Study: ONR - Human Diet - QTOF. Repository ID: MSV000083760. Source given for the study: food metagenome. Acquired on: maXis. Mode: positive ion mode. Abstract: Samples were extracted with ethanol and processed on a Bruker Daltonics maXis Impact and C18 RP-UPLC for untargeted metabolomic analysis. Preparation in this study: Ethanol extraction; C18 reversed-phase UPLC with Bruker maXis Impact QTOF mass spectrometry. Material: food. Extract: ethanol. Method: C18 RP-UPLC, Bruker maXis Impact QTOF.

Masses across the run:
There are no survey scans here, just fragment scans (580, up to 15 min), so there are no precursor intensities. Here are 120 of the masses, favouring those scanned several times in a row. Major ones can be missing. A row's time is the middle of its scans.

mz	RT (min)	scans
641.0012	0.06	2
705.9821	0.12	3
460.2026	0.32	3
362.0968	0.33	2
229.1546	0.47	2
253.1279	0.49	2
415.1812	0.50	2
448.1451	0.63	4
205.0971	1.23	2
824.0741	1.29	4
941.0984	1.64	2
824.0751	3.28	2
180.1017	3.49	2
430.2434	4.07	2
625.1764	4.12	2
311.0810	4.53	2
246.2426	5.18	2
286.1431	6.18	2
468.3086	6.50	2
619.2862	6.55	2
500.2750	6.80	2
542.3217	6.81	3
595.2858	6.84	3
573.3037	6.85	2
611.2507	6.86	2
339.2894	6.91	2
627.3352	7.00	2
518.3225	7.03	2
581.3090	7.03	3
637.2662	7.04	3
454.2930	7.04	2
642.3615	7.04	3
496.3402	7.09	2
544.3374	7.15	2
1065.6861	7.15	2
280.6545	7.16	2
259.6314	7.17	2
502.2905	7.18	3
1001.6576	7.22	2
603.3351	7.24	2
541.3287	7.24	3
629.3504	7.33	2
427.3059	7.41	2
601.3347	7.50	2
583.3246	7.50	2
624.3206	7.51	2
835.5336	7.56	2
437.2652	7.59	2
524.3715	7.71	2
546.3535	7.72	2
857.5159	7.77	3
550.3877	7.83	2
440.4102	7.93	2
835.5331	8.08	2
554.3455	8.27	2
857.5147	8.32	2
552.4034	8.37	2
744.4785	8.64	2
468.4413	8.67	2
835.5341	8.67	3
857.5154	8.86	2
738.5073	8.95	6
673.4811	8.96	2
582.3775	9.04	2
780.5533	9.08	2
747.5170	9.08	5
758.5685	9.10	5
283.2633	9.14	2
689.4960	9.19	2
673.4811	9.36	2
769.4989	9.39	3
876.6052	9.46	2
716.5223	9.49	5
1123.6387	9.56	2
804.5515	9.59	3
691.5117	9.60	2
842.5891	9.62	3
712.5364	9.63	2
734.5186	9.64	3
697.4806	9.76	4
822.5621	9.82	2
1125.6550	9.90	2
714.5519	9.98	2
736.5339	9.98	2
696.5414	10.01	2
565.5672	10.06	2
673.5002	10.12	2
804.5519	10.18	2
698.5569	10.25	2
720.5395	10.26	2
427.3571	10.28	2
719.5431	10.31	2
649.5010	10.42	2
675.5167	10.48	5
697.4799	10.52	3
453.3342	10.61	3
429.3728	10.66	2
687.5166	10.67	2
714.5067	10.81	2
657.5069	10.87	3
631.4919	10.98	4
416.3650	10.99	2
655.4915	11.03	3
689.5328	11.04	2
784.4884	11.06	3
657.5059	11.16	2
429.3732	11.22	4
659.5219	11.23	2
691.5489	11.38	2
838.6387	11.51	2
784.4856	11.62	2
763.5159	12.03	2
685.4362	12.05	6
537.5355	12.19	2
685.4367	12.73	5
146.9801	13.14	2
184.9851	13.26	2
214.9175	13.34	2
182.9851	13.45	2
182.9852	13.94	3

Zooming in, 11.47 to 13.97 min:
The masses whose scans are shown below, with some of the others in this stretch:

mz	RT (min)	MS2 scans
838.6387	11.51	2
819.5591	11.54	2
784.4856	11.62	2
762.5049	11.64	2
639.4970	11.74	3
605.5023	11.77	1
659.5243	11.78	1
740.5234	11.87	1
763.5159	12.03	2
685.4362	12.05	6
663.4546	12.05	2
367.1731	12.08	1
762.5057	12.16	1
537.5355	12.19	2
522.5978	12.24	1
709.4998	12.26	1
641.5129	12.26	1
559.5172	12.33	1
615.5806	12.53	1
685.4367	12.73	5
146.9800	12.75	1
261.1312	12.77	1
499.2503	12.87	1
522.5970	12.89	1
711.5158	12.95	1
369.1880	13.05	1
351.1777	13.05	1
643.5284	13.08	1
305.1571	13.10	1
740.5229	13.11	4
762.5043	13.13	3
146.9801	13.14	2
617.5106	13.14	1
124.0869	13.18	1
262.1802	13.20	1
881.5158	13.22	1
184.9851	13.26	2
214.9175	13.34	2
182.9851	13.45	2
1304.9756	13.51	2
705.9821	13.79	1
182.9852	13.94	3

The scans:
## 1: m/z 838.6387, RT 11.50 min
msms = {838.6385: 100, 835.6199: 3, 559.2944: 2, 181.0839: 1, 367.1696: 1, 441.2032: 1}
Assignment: Tentative composition C46H89NNaO10+. This ion alone may not settle the call.

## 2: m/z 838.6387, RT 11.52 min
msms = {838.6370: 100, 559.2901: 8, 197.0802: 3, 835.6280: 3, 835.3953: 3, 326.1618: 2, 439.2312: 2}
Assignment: Tentative composition C46H89NNaO10+. This ion alone may not settle the call.

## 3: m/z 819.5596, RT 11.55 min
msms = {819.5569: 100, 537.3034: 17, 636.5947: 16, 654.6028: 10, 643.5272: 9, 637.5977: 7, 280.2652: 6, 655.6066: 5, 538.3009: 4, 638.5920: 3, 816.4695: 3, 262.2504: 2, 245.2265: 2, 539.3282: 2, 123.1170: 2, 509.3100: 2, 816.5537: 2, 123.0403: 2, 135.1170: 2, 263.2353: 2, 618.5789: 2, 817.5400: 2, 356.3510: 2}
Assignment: Neutral losses: C6H8O6 to 643.5272. Fragments with one fitting formula: 135.1170 C10H15+, 123.1170 C9H15+.

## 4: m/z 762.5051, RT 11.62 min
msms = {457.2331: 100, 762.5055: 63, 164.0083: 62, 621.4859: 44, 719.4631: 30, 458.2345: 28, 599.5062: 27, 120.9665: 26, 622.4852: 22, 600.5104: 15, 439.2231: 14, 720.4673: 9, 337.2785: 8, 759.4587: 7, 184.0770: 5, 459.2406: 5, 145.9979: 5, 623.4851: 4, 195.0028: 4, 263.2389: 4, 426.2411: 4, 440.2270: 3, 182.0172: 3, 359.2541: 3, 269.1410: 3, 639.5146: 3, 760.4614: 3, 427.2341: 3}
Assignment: Likely formula C41H74NO8P ([M+Na]+, ion C41H74NNaO8P+). Estimated probability 0.93. Class: Glycerophospholipids.
Peak assignments: 145.9979 C2H6NNaO3P+ | 164.0083 C2H8NNaO4P+ | 195.0028 C3H9NaO6P+ | 719.4631 C39H69NaO8P+ (C2H5N lost) | 762.5055 precursor

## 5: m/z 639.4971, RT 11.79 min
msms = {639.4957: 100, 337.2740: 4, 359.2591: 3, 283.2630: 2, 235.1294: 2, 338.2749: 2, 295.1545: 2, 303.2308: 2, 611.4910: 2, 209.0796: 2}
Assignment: Tentative composition C41H67O5+.

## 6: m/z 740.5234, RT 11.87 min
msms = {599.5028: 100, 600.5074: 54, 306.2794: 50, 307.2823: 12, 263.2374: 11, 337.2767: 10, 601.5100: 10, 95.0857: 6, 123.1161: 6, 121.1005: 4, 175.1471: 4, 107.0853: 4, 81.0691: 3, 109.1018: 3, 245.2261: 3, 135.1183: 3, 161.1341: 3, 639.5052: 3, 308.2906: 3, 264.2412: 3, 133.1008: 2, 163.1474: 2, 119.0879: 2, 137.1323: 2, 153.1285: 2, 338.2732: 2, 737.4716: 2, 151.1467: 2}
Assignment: PE 36:4, C41H74NO8P, [M+H]+; phosphatidylethanolamine by its class-specific fragments. Sum composition; the individual chains are not resolved.
Peak assignments: 95.0857 C7H11+ | 121.1005 C9H13+ | 123.1161 C9H15+ | 263.2374 C18H31O+ | 306.2794 C20H36NO+ | 599.5028 C39H67O4+

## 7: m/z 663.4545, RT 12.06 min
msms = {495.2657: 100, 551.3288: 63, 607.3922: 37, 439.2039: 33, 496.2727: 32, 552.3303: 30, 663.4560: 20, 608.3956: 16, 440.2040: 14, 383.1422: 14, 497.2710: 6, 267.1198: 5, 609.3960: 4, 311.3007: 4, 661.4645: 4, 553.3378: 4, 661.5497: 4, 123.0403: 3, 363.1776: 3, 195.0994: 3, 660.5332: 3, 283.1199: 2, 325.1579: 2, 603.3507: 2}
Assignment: Putatively Tris(2,4-di-tert-butylphenyl)phosphate (C42H63O4P, [M+H]+): CC(C)(C)c1ccc(OP(=O)(Oc2ccc(C(C)(C)C)cc2C(C)(C)C)Oc2ccc(C(C)(C)C)cc2C(C)(C)C)c(C(C)(C)C)c1. Compound class: Organic phosphoric acids and derivatives.
Peak assignments: 439.2039 C26H32O4P+ | 495.2657 C30H40O4P+ | 496.2727 C30H41O4P+• | 551.3288 C34H48O4P+ | 607.3922 C38H56O4P+ (C4H8 lost) | 663.4560 precursor

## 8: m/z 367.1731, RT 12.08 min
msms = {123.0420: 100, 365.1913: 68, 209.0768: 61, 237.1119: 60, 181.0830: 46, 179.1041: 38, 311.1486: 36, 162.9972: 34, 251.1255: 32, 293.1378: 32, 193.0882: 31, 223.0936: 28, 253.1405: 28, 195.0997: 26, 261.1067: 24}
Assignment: Tentative composition C17H28NaO7+. The call may need more than this one scan. Estimated probability 0.68.
Peak assignments: 123.0420 C5H8NaO2+ | 179.1041 C9H16NaO2+ | 181.0830 C8H14NaO3+ | 195.0997 C9H16NaO3+ | 223.0936 C10H16NaO4+ | 237.1119 C13H17O4+ | 251.1255 C12H20NaO4+ | 253.1405 C12H22NaO4+ | 293.1378 C16H21O5+ | 311.1486 C16H23O6+

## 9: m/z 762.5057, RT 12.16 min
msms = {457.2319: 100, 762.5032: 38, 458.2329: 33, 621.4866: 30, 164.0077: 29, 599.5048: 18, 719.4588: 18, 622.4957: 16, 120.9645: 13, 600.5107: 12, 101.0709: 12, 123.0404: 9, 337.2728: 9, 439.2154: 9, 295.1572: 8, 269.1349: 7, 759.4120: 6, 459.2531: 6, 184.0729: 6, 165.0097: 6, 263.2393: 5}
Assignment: The ion is C41H74NNaO8P+. Estimated probability 0.94. Class: Glycerophospholipids.
Peak assignments: 164.0077 C2H8NNaO4P+ | 269.1349 C12H22NaO5+ | 337.2728 C21H37O3+ | 457.2319 C21H39NaO7P+ | 599.5048 C39H67O4+ | 622.4957 C37H69NO4P+ | 762.5032 precursor

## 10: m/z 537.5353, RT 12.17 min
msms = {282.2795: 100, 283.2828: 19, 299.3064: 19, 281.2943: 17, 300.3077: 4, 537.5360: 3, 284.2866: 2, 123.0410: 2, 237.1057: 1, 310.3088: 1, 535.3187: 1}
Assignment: Tentatively N-[2-(hexadecanoylamino)ethyl]hexadecanamide, CCCCCCCCCCCCCCCC(=O)NCCNC(=O)CCCCCCCCCCCCCCC or a related isomer (C34H68N2O2, [M+H]+). Estimated probability 0.68. Class: Fatty Acyls.
Peak assignments: 281.2943 C18H37N2+ | 282.2795 C18H36NO+ | 299.3064 C18H39N2O+ | 537.5360 precursor

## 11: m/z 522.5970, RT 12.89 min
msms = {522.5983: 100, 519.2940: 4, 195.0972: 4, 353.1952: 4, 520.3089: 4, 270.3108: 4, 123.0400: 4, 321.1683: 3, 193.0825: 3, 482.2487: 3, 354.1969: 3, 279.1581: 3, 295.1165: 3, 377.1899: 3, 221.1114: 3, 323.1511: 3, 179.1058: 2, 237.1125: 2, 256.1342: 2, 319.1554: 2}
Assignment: Tentative composition C36H76N+. This scan alone may not settle the call.

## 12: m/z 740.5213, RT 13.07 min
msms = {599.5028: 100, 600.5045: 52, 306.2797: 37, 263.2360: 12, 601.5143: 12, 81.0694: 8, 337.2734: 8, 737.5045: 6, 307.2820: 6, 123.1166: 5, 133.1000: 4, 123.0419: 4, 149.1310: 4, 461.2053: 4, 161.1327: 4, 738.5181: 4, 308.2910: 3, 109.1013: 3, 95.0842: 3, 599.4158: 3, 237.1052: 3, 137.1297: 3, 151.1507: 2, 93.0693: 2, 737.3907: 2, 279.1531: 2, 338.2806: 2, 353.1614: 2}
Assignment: [M+H]+ of PE 36:4, C41H74NO8P (rule-based lipid annotation). Sum composition; the individual chains are not resolved.
Peak assignments: 81.0694 C6H9+ | 123.1166 C9H15+ | 263.2360 C18H31O+ | 306.2797 C20H36NO+ | 337.2734 C21H37O3+ | 599.5028 C39H67O4+

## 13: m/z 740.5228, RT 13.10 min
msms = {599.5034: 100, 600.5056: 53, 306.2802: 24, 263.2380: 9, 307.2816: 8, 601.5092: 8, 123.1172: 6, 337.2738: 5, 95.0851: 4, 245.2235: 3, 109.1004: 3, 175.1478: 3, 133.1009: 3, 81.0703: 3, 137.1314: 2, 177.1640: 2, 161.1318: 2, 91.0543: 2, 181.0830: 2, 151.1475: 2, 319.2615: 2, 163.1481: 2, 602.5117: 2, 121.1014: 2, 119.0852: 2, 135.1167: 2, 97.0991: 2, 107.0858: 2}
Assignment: Fragments are those of a phosphatidylethanolamine. Mass fits PE 36:4, C41H74NO8P, as [M+H]+.
Peak assignments: 95.0851 C7H11+ | 123.1172 C9H15+ | 337.2738 C21H37O3+ | 599.5034 C39H67O4+

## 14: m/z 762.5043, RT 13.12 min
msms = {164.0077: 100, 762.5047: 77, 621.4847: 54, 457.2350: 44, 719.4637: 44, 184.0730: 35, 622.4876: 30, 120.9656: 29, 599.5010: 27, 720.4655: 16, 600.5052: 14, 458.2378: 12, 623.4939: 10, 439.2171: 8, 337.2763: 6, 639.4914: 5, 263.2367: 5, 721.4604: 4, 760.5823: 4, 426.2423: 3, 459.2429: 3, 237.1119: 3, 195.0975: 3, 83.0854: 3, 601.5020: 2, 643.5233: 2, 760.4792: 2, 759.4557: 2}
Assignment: The ion is C41H74NNaO8P+. Estimated probability 0.95. Class: Glycerophospholipids.
Peak assignments: 164.0077 C2H8NNaO4P+ | 263.2367 C18H31O+ | 457.2350 C23H38O7P+ | 621.4847 C39H66NaO4+ | 719.4637 C39H69NaO8P+ (C2H5N lost) | 762.5047 precursor

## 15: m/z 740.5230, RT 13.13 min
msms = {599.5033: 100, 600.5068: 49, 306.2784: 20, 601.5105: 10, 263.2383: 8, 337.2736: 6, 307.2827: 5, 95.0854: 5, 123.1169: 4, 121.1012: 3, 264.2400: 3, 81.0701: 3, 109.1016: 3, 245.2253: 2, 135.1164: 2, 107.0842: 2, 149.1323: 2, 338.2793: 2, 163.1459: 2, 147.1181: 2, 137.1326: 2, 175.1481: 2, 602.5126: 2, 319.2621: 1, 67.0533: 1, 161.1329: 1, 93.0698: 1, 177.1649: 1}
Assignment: Level 3: PE 36:4 | C41H74NO8P | [M+H]+. Sum composition; the individual chains are not resolved.
Peak assignments: 95.0854 C7H11+ | 123.1169 C9H15+ | 306.2784 C20H36NO+ | 337.2736 C21H37O3+ | 599.5033 C39H67O4+

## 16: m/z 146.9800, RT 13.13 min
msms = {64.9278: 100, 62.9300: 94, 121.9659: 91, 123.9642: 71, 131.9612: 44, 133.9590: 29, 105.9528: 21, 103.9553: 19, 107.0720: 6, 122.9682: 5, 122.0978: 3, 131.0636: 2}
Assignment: Likely inorganic or metal-containing ion. Estimated probability 0.80.

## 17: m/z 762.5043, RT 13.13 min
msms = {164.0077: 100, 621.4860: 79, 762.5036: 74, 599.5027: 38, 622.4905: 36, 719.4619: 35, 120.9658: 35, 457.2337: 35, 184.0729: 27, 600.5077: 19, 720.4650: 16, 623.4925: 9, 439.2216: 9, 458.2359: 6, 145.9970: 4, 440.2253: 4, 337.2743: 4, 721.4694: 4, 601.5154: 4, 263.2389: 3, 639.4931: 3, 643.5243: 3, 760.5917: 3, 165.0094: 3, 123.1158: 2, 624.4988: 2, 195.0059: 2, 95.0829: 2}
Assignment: The ion is C41H74NNaO8P+. Estimated probability 0.95. Class: Glycerophospholipids.
Peak assignments: 145.9970 C2H6NNaO3P+ | 164.0077 C2H8NNaO4P+ | 337.2743 C21H37O3+ | 439.2216 C21H37NaO6P+ | 599.5027 C39H67O4+ | 719.4619 C39H69NaO8P+ (C2H5N lost) | 762.5036 precursor

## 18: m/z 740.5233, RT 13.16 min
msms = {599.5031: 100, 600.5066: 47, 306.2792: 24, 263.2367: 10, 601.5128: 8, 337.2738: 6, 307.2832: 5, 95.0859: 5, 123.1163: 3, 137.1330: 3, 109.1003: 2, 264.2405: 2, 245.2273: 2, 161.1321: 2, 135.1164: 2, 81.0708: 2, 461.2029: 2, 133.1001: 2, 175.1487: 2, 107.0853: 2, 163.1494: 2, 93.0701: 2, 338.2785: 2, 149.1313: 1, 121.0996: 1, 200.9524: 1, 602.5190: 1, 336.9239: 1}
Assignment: phosphatidylethanolamine; PE 36:4; C41H74NO8P; [M+H]+.
Peak assignments: 95.0859 C7H11+ | 263.2367 C18H31O+ | 306.2792 C20H36NO+ | 337.2738 C21H37O3+ | 599.5031 C39H67O4+

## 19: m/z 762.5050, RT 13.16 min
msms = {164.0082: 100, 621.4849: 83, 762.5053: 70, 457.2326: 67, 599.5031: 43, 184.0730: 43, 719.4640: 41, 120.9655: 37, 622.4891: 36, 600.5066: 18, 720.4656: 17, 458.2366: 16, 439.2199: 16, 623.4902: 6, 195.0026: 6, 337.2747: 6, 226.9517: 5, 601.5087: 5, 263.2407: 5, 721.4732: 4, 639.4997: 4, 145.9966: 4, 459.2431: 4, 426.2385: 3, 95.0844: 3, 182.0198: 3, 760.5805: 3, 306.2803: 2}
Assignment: The ion is C41H74NNaO8P+. Estimated probability 0.94. Class: Glycerophospholipids.
Peak assignments: 164.0082 C2H8NNaO4P+ | 195.0026 C3H9NaO6P+ | 457.2326 C21H39NaO7P+ | 599.5031 C39H67O4+ | 719.4640 C39H69NaO8P+ (C2H5N lost) | 762.5053 precursor

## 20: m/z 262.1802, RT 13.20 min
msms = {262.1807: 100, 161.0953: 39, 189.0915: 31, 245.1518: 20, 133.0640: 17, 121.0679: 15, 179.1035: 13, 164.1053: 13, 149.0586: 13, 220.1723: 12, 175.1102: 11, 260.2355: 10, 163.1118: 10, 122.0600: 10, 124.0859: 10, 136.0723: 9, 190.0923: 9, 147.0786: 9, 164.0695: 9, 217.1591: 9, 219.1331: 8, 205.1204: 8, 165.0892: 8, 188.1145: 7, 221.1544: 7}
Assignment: The ion is C16H24NO2+. This scan alone may not settle the call.

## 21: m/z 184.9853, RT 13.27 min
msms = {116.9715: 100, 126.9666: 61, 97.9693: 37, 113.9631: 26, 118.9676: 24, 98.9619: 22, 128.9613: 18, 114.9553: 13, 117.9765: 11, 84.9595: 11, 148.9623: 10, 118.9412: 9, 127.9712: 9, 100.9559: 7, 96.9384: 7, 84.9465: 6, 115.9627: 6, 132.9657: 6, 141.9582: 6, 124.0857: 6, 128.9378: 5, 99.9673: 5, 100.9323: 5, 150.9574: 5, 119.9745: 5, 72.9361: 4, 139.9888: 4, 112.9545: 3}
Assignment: Likely inorganic or metal-containing ion. Estimated probability 0.80.

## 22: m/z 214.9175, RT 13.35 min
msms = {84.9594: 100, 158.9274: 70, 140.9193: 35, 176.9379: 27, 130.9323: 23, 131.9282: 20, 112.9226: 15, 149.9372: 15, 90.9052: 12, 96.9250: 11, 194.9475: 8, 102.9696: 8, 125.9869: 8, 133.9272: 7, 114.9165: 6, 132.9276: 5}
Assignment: Likely inorganic or metal-containing ion. Estimated probability 0.80.

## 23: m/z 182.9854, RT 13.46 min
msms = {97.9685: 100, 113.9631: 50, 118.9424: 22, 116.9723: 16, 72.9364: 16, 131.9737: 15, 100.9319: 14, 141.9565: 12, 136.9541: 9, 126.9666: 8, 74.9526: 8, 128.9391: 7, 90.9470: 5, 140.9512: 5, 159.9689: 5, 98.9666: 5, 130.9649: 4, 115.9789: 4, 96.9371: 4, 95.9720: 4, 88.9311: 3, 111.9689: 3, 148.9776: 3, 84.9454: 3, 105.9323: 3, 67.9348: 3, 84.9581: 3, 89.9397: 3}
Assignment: Likely inorganic or metal-containing ion. Estimated probability 0.80.

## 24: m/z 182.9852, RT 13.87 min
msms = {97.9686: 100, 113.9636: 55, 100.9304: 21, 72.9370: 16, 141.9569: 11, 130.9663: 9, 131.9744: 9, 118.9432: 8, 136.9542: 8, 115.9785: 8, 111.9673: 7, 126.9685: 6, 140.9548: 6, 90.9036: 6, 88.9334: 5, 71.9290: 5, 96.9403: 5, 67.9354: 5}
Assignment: Likely inorganic or metal-containing ion. Estimated probability 0.80.

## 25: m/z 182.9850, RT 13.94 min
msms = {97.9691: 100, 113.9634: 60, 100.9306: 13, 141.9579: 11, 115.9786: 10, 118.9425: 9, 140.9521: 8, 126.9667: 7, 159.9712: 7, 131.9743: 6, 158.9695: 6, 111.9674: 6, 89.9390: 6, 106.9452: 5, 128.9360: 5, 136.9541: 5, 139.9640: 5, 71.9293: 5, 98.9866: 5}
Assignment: Likely inorganic or metal-containing ion. Estimated probability 0.80.

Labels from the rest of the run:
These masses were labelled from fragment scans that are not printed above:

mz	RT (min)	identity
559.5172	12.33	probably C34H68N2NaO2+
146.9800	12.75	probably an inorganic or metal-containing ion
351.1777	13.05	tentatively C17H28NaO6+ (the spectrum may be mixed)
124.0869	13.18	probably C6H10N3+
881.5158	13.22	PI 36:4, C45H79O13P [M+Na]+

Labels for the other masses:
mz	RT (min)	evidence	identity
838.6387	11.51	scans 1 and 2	tentatively C46H89NNaO10+
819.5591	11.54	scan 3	not assigned
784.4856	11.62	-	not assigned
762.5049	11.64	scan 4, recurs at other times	probably C41H74NO8P [M+Na]+ (perhaps background, or a peak's tail)
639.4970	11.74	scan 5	tentatively C41H67O5+
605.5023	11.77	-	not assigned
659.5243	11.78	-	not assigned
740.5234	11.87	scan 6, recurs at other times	PE 36:4, C41H74NO8P [M+H]+ (perhaps background, or a peak's tail)
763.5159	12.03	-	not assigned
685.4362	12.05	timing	probably [M+Na]+ of the molecule that gives 663.4546 (putatively Tris(2,4-di-tert-butylphenyl)phosphate), usually a lab contaminant
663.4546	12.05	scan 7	putatively Tris(2,4-di-tert-butylphenyl)phosphate, C42H63O4P [M+H]+, usually a lab contaminant
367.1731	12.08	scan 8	tentatively C17H28NaO7+
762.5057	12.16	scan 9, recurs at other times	C41H74NNaO8P+ (perhaps background, or a peak's tail)
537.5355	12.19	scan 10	tentatively N-[2-(hexadecanoylamino)ethyl]hexadecanamide or an isomer, C34H68N2O2 [M+H]+, usually a lab contaminant
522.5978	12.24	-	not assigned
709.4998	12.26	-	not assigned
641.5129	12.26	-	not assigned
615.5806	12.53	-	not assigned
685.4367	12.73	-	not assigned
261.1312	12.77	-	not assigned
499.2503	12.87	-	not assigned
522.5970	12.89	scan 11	tentatively C36H76N+
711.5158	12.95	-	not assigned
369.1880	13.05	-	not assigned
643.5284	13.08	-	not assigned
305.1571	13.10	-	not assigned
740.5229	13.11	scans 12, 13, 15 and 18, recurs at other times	PE 36:4, C41H74NO8P [M+H]+ (perhaps background, or a peak's tail)
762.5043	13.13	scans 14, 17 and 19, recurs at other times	C41H74NNaO8P+ (perhaps background, or a peak's tail)
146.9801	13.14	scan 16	probably an inorganic or metal-containing ion
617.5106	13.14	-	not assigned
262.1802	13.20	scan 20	probably C16H24NO2+
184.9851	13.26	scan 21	probably an inorganic or metal-containing ion
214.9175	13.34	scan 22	probably an inorganic or metal-containing ion
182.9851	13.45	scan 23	probably an inorganic or metal-containing ion
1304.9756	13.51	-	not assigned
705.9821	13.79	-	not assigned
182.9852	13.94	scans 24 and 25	probably an inorganic or metal-containing ion

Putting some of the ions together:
- At 12.05 min, 2 masses probably come from one molecule, putatively Tris(2,4-di-tert-butylphenyl)phosphate (C42H63O4P), usually a lab contaminant: 663.4546 [M+H]+ and 685.4362 [M+Na]+.